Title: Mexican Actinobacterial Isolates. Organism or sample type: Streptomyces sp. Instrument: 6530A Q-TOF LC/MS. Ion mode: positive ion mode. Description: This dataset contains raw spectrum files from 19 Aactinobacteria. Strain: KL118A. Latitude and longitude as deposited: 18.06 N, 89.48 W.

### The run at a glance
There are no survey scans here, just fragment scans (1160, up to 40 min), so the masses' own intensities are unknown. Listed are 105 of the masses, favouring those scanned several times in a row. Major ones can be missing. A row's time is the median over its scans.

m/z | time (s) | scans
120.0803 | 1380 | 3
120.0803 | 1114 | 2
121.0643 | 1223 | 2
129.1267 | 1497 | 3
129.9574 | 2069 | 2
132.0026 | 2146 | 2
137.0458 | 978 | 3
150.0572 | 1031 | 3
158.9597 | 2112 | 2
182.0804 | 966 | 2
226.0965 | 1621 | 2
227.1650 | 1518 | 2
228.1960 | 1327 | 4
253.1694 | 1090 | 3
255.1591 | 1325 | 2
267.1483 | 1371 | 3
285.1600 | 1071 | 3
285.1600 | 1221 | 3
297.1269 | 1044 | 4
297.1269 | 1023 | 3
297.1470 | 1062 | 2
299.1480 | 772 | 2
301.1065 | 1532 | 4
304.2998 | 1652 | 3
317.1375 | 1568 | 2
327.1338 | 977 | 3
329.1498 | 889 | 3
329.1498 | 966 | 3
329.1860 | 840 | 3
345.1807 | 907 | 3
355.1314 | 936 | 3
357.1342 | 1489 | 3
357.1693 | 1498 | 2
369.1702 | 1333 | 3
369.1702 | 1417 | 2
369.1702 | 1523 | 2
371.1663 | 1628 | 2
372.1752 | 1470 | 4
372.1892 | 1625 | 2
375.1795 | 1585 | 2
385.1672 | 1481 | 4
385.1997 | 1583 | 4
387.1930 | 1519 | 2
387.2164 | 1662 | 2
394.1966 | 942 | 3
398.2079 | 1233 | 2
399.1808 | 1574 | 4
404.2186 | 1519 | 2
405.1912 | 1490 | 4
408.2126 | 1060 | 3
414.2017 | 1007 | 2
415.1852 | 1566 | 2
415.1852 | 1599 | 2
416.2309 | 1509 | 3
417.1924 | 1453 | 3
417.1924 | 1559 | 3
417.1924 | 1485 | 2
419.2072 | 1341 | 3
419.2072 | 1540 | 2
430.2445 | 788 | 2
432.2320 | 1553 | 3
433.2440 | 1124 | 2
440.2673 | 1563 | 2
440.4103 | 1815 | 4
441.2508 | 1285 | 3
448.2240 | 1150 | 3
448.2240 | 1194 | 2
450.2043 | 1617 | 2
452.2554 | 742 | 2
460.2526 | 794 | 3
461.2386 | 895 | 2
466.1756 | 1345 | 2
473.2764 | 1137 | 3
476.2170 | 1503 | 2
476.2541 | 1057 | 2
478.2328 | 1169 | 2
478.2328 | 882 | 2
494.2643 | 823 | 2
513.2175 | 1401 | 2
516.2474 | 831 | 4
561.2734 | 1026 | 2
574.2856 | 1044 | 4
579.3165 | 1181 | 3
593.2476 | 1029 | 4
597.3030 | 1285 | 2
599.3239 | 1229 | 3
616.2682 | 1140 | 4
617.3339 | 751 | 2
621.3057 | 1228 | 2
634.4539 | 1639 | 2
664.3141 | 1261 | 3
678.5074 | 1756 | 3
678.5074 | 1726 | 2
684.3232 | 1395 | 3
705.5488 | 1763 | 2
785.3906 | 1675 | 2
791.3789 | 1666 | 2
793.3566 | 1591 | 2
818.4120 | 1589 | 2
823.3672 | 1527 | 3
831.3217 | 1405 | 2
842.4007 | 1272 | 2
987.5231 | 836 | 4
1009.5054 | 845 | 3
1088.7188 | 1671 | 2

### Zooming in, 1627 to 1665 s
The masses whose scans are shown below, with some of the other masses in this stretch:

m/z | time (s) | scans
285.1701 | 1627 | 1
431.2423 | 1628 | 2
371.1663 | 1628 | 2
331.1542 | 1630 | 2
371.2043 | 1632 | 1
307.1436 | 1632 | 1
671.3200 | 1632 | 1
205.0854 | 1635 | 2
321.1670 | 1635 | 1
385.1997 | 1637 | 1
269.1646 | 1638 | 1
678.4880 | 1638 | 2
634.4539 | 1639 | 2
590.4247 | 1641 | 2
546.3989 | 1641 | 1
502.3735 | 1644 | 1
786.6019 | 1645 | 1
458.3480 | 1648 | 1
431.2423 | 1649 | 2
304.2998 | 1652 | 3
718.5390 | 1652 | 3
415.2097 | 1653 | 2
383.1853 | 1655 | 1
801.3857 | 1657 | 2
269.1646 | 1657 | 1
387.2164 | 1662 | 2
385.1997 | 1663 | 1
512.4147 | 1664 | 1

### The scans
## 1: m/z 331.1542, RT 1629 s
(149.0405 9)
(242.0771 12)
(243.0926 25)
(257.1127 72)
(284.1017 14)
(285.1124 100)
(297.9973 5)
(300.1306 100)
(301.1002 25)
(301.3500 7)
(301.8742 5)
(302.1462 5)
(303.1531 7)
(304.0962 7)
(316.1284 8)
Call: Ion C19H23O5+, likely [M+H]+ of C19H22O5; structure open. Some main peaks are unassigned, so the spectrum may be mixed.

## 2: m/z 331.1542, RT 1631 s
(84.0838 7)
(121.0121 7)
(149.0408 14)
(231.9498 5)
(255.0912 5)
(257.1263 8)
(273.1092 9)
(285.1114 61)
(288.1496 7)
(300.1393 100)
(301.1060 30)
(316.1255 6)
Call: Ion C19H23O5+, likely [M+H]+ of C19H22O5; structure open. Some main peaks are unassigned, so the spectrum may be mixed.

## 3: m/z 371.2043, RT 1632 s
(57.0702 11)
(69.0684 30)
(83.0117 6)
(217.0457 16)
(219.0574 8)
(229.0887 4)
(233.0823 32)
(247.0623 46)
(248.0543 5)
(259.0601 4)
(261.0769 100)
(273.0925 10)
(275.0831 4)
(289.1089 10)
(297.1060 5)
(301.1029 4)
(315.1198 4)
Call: By mass alone: 69.0684 C5H9+, 57.0702 C4H9+. No confident formula. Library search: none.

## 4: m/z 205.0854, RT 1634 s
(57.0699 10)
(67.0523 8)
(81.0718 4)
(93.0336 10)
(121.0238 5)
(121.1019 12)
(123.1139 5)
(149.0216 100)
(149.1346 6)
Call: [M+H-H2O]+ of C12H14O4; best candidate, uncertain: Monobutyl phthalate, CCCCOC(=O)c1ccccc1C(=O)O. Class: Benzene and substituted derivatives.
Ranked candidates for C12H14O4 [M+H-H2O]+: Monobutyl phthalate, CCCCOC(=O)c1ccccc1C(=O)O: 0.55; other: 0.45
Annotated peaks: 57.0699 = C4H9+; 67.0523 = C5H7+; 93.0336 = C6H5O+; 121.1019 = C9H13+ (loss of C3O3); 149.0216 = C8H5O3+ (loss of C4H8)

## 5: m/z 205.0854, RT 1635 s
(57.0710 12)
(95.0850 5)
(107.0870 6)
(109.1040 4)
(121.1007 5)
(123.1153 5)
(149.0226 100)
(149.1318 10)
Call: [M+H-H2O]+ of C12H14O4; best candidate, uncertain: Monobutyl phthalate, CCCCOC(=O)c1ccccc1C(=O)O. Class: Benzene and substituted derivatives.
Ranked candidates for C12H14O4 [M+H-H2O]+: Monobutyl phthalate, CCCCOC(=O)c1ccccc1C(=O)O: 0.55; other: 0.45
Annotated peaks: 57.0710 = C4H9+; 107.0870 = C8H11+ (loss of C4H2O3); 121.1007 = C9H13+ (loss of C3O3); 149.0226 = C8H5O3+ (loss of C4H8)

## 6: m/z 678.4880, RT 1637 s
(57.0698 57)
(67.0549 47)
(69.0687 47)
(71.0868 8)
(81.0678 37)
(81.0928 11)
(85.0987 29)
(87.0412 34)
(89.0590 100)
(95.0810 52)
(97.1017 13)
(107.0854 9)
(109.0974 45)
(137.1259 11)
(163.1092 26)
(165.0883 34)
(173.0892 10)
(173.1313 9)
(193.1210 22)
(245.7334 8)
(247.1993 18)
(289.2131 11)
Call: By mass alone: 97.1017 C7H13+, 89.0590 C4H9O2+, 71.0868 C5H11+, 69.0687 C5H9+, 67.0549 C5H7+, 57.0698 C4H9+. No confident formula. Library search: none.

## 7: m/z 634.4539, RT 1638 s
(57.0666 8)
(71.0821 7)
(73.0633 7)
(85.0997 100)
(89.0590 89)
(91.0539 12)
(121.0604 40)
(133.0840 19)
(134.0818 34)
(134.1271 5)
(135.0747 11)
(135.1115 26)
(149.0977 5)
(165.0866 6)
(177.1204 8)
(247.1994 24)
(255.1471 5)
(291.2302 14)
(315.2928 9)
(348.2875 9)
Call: The ion is C33H64NO10+. Class: Phenol ethers.
Annotated peaks: 73.0633 = C4H9O+; 85.0997 = C6H13+; 89.0590 = C4H9O2+; 91.0539 = C7H7+; 133.0840 = C6H13O3+; 149.0977 = C10H13O+; 291.2302 = C19H31O2+; 348.2875 = C22H38NO2+

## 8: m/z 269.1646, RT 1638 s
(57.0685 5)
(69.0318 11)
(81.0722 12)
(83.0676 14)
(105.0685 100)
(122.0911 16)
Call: Tentatively 1,3-Diphenethylurea, O=C(NCCc1ccccc1)NCCc1ccccc1 or a related isomer (C17H20N2O, [M+H]+).
Ranked candidates for C17H20N2O [M+H]+: 1,3-Diphenethylurea, O=C(NCCc1ccccc1)NCCc1ccccc1: 0.26; other: 0.74
Annotated peaks: 57.0685 = C4H9+; 69.0318 = C4H5O+; 105.0685 = C8H9+

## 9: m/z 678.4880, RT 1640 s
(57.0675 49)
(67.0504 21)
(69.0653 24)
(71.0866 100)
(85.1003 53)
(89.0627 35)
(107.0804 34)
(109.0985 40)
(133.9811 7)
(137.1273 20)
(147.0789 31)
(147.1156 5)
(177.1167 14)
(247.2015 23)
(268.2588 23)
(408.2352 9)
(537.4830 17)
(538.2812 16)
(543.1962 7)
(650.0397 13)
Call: Ion formula probably C36H71NO8P+. What was isolated is the M+2 isotope of that ion.

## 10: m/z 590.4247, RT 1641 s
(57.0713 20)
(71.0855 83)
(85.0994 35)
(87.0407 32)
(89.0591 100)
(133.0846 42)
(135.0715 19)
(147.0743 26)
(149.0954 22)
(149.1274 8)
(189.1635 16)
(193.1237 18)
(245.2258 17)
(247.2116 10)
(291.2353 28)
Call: [M+NH4]+ of C31H56O9, probably CCCCCCCCCc1ccc(OCCOCCOCCOCCOCCOCCOCCOCCO)cc1. Class: Phenol ethers.
Ranked candidates for C31H56O9 [M+NH4]+: CCCCCCCCCc1ccc(OCCOCCOCCOCCOCCOCCOCCOCCO)cc1: 0.70; other: 0.30
Annotated peaks: 57.0713 = C4H9+ from *CCCC; 71.0855 = C5H11+ from *CCCCC; 85.0994 = C6H13+ from *CCCCCC; 149.0954 = C10H13O+; 189.1635 = C14H21+; 193.1237 = C12H17O2+; 245.2258 = C18H29+

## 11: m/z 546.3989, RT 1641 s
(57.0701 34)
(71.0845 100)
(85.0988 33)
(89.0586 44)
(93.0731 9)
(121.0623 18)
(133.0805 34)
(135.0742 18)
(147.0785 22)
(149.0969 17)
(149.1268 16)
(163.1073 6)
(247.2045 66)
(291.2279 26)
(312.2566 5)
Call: Tentatively CCCCCCCCCc1ccc(OCCOCCOCCOCCOCCOCCOCCO)cc1 or a related isomer (C29H52O8, [M+NH4]+). Class: Phenol ethers.
Ranked candidates for C29H52O8 [M+NH4]+: CCCCCCCCCc1ccc(OCCOCCOCCOCCOCCOCCOCCO)cc1: 0.40; CCCCCCC(C)(C)c1ccc(OCCOCCOCCOCCOCCOCCOCCO)cc1: 0.06; CCC(C)CCC(CC)c1ccc(OCCOCCOCCOCCOCCOCCOCCO)cc1: 0.05; CC(C)CCCCCCc1ccc(OCCOCCOCCOCCOCCOCCOCCO)cc1: 0.03; other: 0.46
Annotated peaks: 57.0701 = C4H9+; 71.0845 = C5H11+; 147.0785 = C10H11O+; 149.0969 = C10H13O+; 247.2045 = C17H27O+; 291.2279 = C19H31O2+

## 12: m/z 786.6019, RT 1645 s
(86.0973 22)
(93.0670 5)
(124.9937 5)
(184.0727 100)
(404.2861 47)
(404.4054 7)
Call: PC 36:2, C44H84NO8P, [M+H]+; phosphatidylcholine by its class-specific fragments.
Annotated peaks: 86.0973 = C5H12N+; 184.0727 = C5H15NO4P+

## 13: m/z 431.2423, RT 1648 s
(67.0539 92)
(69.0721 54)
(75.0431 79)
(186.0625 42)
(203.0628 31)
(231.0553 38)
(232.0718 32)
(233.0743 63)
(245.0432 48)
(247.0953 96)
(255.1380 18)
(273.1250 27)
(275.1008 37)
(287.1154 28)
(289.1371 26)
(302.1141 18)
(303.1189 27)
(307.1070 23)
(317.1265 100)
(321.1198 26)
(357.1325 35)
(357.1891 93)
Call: By mass alone: 75.0431 C3H7O2+. No confident formula. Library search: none.

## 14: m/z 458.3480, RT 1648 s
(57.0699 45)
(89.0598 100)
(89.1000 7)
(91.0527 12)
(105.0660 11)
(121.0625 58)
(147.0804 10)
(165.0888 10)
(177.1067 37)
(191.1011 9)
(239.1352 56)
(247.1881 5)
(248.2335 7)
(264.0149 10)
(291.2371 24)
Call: Ion formula probably C25H48NO6+.
Annotated peaks: 57.0699 = C4H9+; 91.0527 = C7H7+; 147.0804 = C10H11O+; 165.0888 = C10H13O2+; 247.1881 = C13H27O4+

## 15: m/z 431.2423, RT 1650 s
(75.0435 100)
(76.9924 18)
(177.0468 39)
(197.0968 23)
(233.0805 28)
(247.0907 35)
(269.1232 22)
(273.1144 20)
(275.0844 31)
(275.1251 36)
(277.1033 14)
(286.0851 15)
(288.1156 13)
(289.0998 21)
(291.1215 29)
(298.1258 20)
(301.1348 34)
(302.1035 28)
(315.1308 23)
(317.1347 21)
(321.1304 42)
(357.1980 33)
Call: By mass alone: 75.0435 C3H7O2+. No confident formula. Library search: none.

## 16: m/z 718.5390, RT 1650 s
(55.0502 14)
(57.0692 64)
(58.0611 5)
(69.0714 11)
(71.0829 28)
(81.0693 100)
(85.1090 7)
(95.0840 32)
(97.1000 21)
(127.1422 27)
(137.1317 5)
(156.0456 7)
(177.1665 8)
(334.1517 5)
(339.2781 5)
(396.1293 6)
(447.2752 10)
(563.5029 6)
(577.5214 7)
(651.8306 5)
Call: Probably PE 34:1, C39H76NO8P, as [M+H]+.
Annotated peaks: 57.0692 = C4H9+; 69.0714 = C5H9+; 81.0693 = C6H9+; 95.0840 = C7H11+; 97.1000 = C7H13+; 137.1317 = C10H17+; 156.0456 = C10H6NO+; 563.5029 = C36H67O4+; 577.5214 = C37H69O4+

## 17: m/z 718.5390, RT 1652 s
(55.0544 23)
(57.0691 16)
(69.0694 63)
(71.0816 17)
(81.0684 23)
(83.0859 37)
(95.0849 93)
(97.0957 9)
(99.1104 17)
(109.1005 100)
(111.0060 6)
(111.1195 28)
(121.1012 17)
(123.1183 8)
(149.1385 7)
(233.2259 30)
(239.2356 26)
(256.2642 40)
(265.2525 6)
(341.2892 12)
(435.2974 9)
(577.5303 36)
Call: Ion C39H77NO8P+, likely [M+H]+ of C39H76NO8P; structure open. Class: Glycerophospholipids.
Annotated peaks: 55.0544 = C4H7+; 57.0691 = C4H9+; 69.0694 = C5H9+; 81.0684 = C6H9+; 83.0859 = C6H11+; 95.0849 = C7H11+; 109.1005 = C8H13+; 111.0060 = C5H3O3+; 121.1012 = C9H13+; 123.1183 = C9H15+; 233.2259 = C17H29+; 239.2356 = C16H31O+; 256.2642 = C16H34NO+; 265.2525 = C18H33O+; 577.5303 = C34H74O4P+

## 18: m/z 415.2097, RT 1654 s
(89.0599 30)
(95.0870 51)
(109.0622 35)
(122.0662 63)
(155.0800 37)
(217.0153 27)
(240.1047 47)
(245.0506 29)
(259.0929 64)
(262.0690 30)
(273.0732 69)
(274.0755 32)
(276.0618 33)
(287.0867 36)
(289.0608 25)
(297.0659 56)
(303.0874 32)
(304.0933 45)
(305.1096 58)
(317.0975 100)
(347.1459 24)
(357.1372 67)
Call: Mass differences fit C5H8 to 347.1459. By mass alone: 95.0870 C7H11+, 89.0599 C4H9O2+. No confident formula. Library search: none.

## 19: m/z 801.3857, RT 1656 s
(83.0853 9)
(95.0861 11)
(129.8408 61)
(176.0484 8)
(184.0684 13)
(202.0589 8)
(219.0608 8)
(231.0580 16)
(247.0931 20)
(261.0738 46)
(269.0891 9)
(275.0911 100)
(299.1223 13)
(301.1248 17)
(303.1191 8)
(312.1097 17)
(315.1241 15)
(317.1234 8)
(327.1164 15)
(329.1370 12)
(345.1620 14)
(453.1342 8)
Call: Ion formula probably C46H57O12+. Class: Naphthalenes.
Ranked candidates for C46H56O12 [M+H]+: CC(=O)c1c(C)cc2cc(C(=O)O)cc(OC3OC4C(O)CCC5OC4(CC4C6=C5CC=C6C5(CCCO)COCC6CC7(CCCC7)CC4C65)C(O)C3O)c2c1O: 0.14; other: 0.86
Annotated peaks: 83.0853 = C6H11+; 95.0861 = C7H11+; 247.0931 = C14H15O4+; 261.0738 = C14H13O5+; 269.0891 = C9H17O9+; 275.0911 = C15H15O5+; 315.1241 = C18H19O5+; 317.1234 = C14H21O8+; 327.1164 = C26H15+; 329.1370 = C19H21O5+; 345.1620 = C27H21+

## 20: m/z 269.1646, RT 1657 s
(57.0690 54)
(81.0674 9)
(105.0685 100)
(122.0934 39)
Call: Tentatively 1,3-Diphenethylurea, O=C(NCCc1ccccc1)NCCc1ccccc1 or a related isomer (C17H20N2O, [M+H]+). Class: Benzene and substituted derivatives.
Ranked candidates for C17H20N2O [M+H]+: 1,3-Diphenethylurea, O=C(NCCc1ccccc1)NCCc1ccccc1: 0.26; other: 0.74
Annotated peaks: 57.0690 = C4H9+; 105.0685 = C8H9+

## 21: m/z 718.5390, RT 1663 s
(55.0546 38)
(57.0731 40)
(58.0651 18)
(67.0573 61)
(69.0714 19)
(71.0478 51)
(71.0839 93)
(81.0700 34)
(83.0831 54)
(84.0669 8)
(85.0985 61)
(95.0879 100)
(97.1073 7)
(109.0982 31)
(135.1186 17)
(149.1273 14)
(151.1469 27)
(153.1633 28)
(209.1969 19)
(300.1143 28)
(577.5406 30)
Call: The ion is C39H77NO8P+. Class: Glycerophospholipids.
Annotated peaks: 55.0546 = C4H7+; 58.0651 = C3H8N+; 69.0714 = C5H9+; 71.0478 = C4H7O+; 71.0839 = C5H11+; 81.0700 = C6H9+; 151.1469 = C11H19+; 153.1633 = C11H21+

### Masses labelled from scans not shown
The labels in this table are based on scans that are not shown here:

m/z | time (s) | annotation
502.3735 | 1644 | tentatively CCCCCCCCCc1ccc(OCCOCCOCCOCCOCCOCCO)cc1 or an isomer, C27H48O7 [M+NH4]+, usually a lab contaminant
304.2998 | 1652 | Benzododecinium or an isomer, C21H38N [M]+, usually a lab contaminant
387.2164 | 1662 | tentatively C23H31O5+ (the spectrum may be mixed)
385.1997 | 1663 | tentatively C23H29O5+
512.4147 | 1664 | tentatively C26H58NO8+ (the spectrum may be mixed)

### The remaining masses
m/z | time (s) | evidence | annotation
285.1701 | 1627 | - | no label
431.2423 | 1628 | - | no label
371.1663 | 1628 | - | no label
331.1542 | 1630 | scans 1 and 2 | probably C19H22O5 [M+H]+ (the spectrum may be mixed)
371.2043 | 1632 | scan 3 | no label
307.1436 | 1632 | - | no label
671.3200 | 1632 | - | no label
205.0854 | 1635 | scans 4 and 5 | tentatively Monobutyl phthalate, C12H14O4 [M+H-H2O]+, usually a lab contaminant
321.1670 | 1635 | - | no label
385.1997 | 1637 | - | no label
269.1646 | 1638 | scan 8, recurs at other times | tentatively 1,3-Diphenethylurea or an isomer, C17H20N2O [M+H]+ (perhaps background, or a peak's tail)
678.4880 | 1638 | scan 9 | perhaps an isotope peak of C36H71NO8P+
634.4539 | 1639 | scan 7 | C33H64NO10+, in a PEG-type series, so probably a contaminant
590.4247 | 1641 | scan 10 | likely CCCCCCCCCc1ccc(OCCOCCOCCOCCOCCOCCOCCOCCO)cc1, C31H56O9 [M+NH4]+, usually a lab contaminant
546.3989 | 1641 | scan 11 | tentatively CCCCCCCCCc1ccc(OCCOCCOCCOCCOCCOCCOCCO)cc1 or an isomer, C29H52O8 [M+NH4]+, usually a lab contaminant
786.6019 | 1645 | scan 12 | PC 36:2, C44H84NO8P [M+H]+
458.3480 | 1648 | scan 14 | tentatively C25H48NO6+, in a PEG-type series, so probably a contaminant
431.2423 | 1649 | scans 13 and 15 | no label
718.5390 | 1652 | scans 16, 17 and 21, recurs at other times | likely PE 34:1, C39H76NO8P [M+H]+ (perhaps background, or a peak's tail)
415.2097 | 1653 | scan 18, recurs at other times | no label (perhaps background, or a peak's tail)
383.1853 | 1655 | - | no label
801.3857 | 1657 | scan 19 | tentatively C46H57O12+
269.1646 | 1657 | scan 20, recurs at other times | tentatively 1,3-Diphenethylurea or an isomer, C17H20N2O [M+H]+ (perhaps background, or a peak's tail)